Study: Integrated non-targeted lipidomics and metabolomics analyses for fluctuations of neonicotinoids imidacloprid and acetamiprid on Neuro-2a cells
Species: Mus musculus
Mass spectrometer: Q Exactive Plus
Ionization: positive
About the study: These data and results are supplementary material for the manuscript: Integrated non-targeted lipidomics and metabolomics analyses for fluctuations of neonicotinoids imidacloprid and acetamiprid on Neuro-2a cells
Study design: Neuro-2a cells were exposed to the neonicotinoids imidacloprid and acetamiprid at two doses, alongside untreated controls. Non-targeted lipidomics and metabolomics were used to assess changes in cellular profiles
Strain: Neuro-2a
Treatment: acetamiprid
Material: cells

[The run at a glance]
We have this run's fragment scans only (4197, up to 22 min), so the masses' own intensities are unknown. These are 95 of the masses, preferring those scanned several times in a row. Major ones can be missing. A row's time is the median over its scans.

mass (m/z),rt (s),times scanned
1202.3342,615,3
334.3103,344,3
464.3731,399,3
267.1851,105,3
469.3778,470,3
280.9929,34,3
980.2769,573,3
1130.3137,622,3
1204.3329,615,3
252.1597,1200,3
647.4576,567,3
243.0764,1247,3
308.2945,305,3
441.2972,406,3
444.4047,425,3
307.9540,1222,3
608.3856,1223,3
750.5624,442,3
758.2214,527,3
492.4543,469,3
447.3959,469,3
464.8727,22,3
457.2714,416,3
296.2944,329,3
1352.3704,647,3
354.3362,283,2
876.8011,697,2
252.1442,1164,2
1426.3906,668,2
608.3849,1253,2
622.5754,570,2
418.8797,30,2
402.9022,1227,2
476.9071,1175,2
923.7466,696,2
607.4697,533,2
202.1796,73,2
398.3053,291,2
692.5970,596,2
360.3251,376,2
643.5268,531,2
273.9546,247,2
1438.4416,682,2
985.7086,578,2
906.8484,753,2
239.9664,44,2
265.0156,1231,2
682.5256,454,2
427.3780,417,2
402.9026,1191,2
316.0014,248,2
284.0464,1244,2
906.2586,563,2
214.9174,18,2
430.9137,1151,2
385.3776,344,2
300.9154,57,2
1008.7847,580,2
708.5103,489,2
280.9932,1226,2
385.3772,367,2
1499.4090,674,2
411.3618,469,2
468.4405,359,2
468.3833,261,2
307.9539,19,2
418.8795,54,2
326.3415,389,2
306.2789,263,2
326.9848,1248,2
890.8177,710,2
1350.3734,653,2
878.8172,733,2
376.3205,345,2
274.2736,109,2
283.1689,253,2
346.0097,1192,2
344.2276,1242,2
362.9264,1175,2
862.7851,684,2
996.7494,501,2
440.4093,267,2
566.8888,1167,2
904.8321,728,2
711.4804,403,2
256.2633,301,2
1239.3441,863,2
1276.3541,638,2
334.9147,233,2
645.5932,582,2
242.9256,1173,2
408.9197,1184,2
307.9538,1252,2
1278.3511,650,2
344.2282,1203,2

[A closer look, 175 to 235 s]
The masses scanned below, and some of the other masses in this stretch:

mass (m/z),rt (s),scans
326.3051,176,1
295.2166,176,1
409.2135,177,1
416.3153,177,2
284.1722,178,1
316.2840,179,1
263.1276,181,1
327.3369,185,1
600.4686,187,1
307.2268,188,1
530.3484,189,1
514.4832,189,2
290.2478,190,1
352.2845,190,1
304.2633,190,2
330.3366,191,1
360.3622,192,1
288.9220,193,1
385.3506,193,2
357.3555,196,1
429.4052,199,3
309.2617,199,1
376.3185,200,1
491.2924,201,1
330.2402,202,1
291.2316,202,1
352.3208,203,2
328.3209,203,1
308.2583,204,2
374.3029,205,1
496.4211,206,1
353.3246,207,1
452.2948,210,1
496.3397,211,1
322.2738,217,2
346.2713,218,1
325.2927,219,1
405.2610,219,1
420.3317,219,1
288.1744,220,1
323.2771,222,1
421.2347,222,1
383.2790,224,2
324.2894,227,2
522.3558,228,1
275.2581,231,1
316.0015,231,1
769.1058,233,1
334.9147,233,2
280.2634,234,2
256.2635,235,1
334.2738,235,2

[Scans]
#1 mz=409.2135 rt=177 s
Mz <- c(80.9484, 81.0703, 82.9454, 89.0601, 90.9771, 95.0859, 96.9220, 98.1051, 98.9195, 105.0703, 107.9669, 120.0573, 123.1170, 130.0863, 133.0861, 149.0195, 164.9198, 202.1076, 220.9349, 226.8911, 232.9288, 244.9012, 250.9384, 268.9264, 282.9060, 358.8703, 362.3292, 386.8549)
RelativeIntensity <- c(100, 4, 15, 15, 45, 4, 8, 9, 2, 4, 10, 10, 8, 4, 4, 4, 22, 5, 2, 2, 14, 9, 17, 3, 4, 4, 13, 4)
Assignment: Low-mass fragments fit 89.0601 C4H9O2+. No confident formula. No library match.

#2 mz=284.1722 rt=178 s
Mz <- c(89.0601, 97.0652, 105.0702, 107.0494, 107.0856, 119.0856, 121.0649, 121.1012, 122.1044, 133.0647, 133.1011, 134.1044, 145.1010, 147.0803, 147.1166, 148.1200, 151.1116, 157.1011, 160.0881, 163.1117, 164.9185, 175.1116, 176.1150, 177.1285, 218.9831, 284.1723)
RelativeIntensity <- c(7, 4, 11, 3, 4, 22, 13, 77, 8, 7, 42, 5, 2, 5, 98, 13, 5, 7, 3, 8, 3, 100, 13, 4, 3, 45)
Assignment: Best ion formula, uncertain: C19H23O2+. The selected precursor is its M+1 isotope peak.

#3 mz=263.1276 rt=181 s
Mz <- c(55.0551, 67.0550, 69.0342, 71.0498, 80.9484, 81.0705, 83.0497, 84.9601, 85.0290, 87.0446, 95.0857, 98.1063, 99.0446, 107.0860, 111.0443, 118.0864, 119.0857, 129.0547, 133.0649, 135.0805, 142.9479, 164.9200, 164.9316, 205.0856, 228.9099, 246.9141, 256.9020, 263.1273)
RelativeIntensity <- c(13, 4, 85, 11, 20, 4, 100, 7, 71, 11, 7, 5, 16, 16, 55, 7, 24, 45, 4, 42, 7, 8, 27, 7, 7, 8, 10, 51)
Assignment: Ion formula C15H19O4+; adduct and structure open.
Assigned peaks:
55.0551: C4H7+
69.0342: C4H5O+
71.0498: C4H7O+
83.0497: C5H7O+
85.0290: C4H5O2+
87.0446: C4H7O2+
95.0857: C7H11+
99.0446: C5H7O2+
107.0860: C8H11+
111.0443: C6H7O2+
119.0857: C9H11+
129.0547: C6H9O3+
133.0649: C9H9O+
135.0805: C9H11O+
205.0856: C12H13O3+ (loss of C3H6O)
263.1273: C15H19O4+ precursor

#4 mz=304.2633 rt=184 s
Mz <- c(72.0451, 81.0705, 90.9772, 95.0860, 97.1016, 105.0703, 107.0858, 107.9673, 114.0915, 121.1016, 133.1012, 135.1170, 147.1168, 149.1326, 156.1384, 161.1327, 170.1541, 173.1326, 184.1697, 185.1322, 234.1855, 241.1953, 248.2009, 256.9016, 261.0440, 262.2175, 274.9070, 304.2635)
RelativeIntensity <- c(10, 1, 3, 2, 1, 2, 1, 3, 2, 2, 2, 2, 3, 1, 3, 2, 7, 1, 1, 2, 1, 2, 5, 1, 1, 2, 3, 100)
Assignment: Ion formula C20H34NO+; adduct and structure open.
Assigned peaks:
72.0451: C3H6NO+
81.0705: C6H9+
95.0860: C7H11+
97.1016: C7H13+
105.0703: C8H9+
107.0858: C8H11+
114.0915: C6H12NO+
121.1016: C9H13+
133.1012: C10H13+
135.1170: C10H15+
147.1168: C11H15+
149.1326: C11H17+
156.1384: C9H18NO+
161.1327: C12H17+
170.1541: C10H20NO+
173.1326: C13H17+
184.1697: C11H22NO+
234.1855: C15H24NO+ (loss of C5H10)
241.1953: C18H25+
248.2009: C16H26NO+ (loss of C4H8)
262.2175: C17H28NO+ (loss of C3H6)
304.2635: C20H34NO+ precursor

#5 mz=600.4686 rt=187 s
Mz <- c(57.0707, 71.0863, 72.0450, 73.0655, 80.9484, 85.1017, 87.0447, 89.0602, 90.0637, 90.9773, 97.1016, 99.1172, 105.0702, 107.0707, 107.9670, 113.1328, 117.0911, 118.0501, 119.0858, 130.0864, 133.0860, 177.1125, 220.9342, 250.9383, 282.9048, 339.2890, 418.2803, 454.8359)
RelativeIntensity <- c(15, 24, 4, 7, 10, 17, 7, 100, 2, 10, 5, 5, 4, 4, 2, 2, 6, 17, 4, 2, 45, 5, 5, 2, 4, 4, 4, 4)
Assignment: [M+NH4]+ of C30H62O10. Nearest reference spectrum Polidocanol, CCCCCCCCCCCCOCCOCCOCCOCCOCCOCCOCCOCCOCCO; the fit is partial, so an isomer is as likely. Branching and double-bond position are not determined by this spectrum.
Assigned peaks:
57.0707: C4H9+
71.0863: C5H11+
73.0655: C4H9O+
85.1017: C6H13+
87.0447: C4H7O2+
89.0602: C4H9O2+
97.1016: C7H13+
99.1172: C7H15+
107.0707: C4H11O3+
113.1328: C8H17+
117.0911: C6H13O2+
133.0860: C6H13O3+
177.1125: C8H17O4+

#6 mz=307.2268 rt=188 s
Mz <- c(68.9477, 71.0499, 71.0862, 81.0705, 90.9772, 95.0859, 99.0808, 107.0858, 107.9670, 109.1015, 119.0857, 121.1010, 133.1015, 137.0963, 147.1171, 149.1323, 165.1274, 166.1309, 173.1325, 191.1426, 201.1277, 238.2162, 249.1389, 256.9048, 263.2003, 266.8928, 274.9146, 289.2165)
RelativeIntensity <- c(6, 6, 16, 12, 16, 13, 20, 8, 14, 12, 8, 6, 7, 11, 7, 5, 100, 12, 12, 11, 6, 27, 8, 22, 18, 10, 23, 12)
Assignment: Ion formula C19H31O3+; adduct and structure open.
Assigned peaks:
71.0499: C4H7O+
71.0862: C5H11+
81.0705: C6H9+
95.0859: C7H11+
99.0808: C6H11O+
107.0858: C8H11+
109.1015: C8H13+
119.0857: C9H11+
121.1010: C9H13+
133.1015: C10H13+
137.0963: C9H13O+
147.1171: C11H15+
149.1323: C11H17+
165.1274: C11H17O+
173.1325: C13H17+
191.1426: C13H19O+
263.2003: C17H27O2+ (loss of C2H4O)
289.2165: C19H29O2+ (loss of H2O)

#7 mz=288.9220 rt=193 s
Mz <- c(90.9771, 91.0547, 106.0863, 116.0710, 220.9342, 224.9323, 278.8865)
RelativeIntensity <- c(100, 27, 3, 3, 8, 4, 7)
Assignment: Likely inorganic or metal-containing ion.

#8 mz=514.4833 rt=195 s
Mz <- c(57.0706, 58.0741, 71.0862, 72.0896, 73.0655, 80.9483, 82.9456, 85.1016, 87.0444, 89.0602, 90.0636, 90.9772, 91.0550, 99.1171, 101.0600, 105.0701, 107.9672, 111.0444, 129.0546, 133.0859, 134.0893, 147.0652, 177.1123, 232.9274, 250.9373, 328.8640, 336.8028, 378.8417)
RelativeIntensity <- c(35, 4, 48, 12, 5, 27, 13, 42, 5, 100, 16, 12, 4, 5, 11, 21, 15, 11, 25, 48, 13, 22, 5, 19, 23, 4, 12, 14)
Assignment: Low-mass fragments fit 111.0444 C6H7O2+, 105.0701 C8H9+, 101.0600 C5H9O2+, 99.1171 C7H15+, 89.0602 C4H9O2+, 87.0444 C4H7O2+, 85.1016 C6H13+, 73.0655 C4H9O+, 71.0862 C5H11+, 57.0706 C4H9+. Commonly read as 89.0602 (polyethylene glycol unit), though other structures fit. No confident formula. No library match.

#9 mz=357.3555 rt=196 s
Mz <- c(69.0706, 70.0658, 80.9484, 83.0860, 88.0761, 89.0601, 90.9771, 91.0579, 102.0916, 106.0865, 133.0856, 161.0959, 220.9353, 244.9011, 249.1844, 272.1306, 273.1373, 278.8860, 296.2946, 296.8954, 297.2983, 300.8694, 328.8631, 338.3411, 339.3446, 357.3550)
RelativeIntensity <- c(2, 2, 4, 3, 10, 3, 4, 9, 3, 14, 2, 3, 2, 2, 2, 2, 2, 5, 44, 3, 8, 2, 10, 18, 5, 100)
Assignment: Ion formula C22H46NO2+; adduct and structure open. The selected precursor is its M+1 isotope peak.

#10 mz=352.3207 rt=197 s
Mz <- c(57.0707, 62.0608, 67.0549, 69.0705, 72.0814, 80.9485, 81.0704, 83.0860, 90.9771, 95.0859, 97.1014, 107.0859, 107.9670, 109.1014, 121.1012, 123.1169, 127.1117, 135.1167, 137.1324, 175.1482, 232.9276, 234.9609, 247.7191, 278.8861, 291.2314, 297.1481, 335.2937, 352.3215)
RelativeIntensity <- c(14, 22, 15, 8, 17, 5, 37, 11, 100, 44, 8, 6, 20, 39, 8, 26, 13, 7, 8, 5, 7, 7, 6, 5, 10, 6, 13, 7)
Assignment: Ion formula C22H42NO2+; adduct and structure open.
Assigned peaks:
57.0707: C4H9+
67.0549: C5H7+
69.0705: C5H9+
81.0704: C6H9+
83.0860: C6H11+
95.0859: C7H11+
97.1014: C7H13+
107.0859: C8H11+
109.1014: C8H13+
121.1012: C9H13+
127.1117: C8H15O+
135.1167: C10H15+
137.1324: C10H17+
175.1482: C13H19+
352.3215: C22H42NO2+ precursor

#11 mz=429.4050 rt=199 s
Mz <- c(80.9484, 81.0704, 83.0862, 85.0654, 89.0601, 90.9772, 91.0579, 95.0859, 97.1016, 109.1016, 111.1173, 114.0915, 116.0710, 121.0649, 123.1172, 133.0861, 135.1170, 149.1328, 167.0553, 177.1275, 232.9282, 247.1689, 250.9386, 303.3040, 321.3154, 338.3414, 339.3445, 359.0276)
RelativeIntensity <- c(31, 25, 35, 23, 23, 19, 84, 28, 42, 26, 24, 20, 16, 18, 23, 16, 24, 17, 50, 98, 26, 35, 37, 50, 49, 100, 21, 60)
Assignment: Best ion formula, uncertain: C25H53N2O3+. This scan alone may not settle the call.
Assigned peaks:
81.0704: C6H9+
83.0862: C6H11+
85.0654: C5H9O+
95.0859: C7H11+
97.1016: C7H13+
109.1016: C8H13+
111.1173: C8H15+
114.0915: C6H12NO+
116.0710: C5H10NO2+
121.0649: C8H9O+
135.1170: C10H15+
149.1328: C11H17+
177.1275: C12H17O+
303.3040: C22H39+
321.3154: C22H41O+
338.3414: C22H44NO+ (loss of C3H9NO2)

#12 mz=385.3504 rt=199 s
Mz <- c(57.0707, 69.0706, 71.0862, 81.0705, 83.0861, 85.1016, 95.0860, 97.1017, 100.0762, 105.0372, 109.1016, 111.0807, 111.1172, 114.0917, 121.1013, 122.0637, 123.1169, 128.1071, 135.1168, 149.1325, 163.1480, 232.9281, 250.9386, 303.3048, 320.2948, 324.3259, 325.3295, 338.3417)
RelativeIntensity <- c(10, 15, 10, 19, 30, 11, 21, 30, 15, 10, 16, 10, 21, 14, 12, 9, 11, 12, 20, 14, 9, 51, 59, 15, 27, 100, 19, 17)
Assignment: Ion formula C23H46NO3+; adduct and structure open. The selected precursor is its M+1 isotope peak.

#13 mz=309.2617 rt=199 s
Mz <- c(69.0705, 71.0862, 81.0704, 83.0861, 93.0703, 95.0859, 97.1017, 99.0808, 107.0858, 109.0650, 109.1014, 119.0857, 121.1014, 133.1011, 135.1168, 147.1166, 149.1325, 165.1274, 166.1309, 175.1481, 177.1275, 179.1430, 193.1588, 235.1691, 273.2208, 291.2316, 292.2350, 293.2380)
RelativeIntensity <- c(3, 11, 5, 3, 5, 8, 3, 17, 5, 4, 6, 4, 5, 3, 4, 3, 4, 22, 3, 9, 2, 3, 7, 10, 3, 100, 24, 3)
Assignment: Best ion formula, uncertain: C19H34NO2+. The selected precursor is its M+1 isotope peak.

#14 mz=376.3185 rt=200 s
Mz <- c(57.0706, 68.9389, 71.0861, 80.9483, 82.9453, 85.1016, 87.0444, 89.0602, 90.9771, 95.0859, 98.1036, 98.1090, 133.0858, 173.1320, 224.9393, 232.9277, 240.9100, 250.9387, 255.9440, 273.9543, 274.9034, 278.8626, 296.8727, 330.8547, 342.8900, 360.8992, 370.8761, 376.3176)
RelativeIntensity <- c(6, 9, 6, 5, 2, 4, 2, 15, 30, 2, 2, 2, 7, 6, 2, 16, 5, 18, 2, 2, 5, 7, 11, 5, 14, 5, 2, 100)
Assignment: Low-mass fragments fit 95.0859 C7H11+, 89.0602 C4H9O2+, 87.0444 C4H7O2+, 85.1016 C6H13+, 71.0861 C5H11+, 57.0706 C4H9+. Commonly read as 89.0602 (polyethylene glycol unit), though other structures fit. No confident formula. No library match.

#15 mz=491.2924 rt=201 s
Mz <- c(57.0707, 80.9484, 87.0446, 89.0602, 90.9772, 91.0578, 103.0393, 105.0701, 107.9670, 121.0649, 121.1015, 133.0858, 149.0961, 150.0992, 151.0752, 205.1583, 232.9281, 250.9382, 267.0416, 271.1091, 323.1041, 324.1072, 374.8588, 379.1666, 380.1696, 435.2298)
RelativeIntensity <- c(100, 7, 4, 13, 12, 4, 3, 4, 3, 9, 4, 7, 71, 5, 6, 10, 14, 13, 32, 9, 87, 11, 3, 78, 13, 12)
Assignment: Ion C28H44O5P+, likely [M+H]+ of C28H43O5P; structure open.
Assigned peaks:
57.0707: C4H9+
105.0701: C8H9+
121.0649: C8H9O+
121.1015: C9H13+
149.0961: C10H13O+
151.0752: C9H11O2+
205.1583: C14H21O+
267.0416: C12H12O5P+
271.1091: C13H20O4P+
323.1041: C16H20O5P+
379.1666: C20H28O5P+
435.2298: C24H36O5P+ (loss of C4H8)

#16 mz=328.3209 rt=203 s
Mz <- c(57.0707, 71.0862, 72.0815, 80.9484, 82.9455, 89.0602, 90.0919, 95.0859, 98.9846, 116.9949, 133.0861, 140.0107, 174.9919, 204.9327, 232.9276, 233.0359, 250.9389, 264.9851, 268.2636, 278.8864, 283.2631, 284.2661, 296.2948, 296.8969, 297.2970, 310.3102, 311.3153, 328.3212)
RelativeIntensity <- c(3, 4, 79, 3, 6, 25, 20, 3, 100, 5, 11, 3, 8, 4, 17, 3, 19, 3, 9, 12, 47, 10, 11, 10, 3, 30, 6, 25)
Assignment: Ion formula C20H42NO2+; adduct and structure open.
Assigned peaks:
71.0862: C5H11+
72.0815: C4H10N+
90.0919: C4H12NO+
268.2636: C17H34NO+ (loss of C3H8O)
283.2631: C18H35O2+ (loss of C2H7N)
296.2948: C19H38NO+ (loss of CH4O)
310.3102: C20H40NO+ (loss of H2O)
328.3212: C20H42NO2+ precursor

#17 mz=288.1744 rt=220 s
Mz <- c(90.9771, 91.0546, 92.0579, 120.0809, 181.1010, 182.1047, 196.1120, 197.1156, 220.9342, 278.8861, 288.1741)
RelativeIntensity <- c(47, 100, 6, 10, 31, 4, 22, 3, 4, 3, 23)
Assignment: Best structure, with high confidence: Tribenzylamine, c1ccc(CN(Cc2ccccc2)Cc2ccccc2)cc1 (C21H21N, [M+H]+).
Candidates for C21H21N [M+H]+, with the chance of each:
Tribenzylamine, c1ccc(CN(Cc2ccccc2)Cc2ccccc2)cc1: 0.96
not listed: 0.04
Assigned peaks:
91.0546: C7H7+ benzyl/tropylium
120.0809: C8H10N+
181.1010: C14H13+
196.1120: C14H14N+ from *N(Cc1ccccc1)Cc1ccccc1
288.1741: C21H22N+ precursor

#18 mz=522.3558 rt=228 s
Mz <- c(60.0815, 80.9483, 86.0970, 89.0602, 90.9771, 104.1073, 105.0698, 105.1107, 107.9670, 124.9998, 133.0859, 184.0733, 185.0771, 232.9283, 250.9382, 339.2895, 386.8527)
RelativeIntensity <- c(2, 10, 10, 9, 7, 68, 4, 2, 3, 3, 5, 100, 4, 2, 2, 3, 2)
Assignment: Fragments are those of a lysophosphatidylcholine. Mass fits LPC 18:1, C26H52NO7P, as [M+H]+.
Assigned peaks:
86.0970: C5H12N+
104.1073: C5H14NO+
184.0733: C5H15NO4P+

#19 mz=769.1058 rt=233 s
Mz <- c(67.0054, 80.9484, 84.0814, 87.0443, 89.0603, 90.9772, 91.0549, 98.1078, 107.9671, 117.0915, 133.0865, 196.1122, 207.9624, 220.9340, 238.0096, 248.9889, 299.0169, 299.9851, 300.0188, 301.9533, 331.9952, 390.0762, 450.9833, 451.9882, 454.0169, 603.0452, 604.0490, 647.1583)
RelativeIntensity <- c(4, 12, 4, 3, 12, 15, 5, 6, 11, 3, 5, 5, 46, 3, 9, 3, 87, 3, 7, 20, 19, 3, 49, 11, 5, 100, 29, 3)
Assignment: Low-mass fragments fit 133.0865 C6H13O3+, 91.0549 C7H7+, 89.0603 C4H9O2+. No confident formula. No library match.

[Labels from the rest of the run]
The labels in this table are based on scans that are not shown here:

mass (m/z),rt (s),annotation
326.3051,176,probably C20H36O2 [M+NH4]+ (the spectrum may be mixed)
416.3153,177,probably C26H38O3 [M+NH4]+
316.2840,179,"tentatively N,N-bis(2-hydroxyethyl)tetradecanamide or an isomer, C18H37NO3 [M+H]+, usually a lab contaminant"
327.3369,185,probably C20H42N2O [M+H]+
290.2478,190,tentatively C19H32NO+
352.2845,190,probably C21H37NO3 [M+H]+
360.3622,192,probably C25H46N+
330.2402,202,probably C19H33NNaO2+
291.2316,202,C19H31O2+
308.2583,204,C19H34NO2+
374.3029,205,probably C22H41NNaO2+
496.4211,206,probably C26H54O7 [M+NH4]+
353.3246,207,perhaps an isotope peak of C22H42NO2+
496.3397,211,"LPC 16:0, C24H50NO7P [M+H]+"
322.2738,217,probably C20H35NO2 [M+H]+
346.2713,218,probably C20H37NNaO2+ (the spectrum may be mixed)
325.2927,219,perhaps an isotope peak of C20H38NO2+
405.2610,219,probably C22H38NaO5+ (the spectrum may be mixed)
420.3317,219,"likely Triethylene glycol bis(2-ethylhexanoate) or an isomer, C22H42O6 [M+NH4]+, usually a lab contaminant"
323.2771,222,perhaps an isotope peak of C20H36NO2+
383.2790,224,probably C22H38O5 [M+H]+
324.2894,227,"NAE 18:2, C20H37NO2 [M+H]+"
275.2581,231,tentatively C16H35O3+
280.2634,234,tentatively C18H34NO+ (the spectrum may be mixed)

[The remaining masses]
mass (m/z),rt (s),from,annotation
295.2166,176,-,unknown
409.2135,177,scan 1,unknown
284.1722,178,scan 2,perhaps an isotope peak of C19H23O2+
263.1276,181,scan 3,C15H19O4+
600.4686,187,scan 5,"tentatively Polidocanol or an isomer, C30H62O10 [M+NH4]+, usually a lab contaminant"
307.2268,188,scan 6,C19H31O3+
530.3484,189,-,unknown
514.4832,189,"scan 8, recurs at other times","unknown (perhaps background, or a peak's tail)"
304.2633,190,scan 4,C20H34NO+
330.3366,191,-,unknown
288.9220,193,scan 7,probably an inorganic or metal-containing ion
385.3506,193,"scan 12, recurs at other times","perhaps an isotope peak of C23H46NO3+ (perhaps background, or a peak's tail)"
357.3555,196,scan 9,perhaps an isotope peak of C22H46NO2+
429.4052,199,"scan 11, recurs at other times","tentatively C25H53N2O3+ (perhaps background, or a peak's tail)"
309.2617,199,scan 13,perhaps an isotope peak of C19H34NO2+
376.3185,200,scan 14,unknown
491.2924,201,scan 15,probably C28H43O5P [M+H]+
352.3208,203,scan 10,C22H42NO2+
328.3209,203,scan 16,C20H42NO2+
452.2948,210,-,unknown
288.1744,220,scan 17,"Tribenzylamine, C21H21N [M+H]+, usually a lab contaminant"
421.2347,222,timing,probably [M+K]+ of the molecule that gives 383.2790 (C22H38O5)
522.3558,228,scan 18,"LPC 18:1, C26H52NO7P [M+H]+"
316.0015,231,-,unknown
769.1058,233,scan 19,unknown
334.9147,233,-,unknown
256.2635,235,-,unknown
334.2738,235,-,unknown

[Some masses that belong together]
- At 224 s, 2 masses probably come from one molecule, C22H38O5: 383.2790 [M+H]+ and 421.2347 [M+K]+.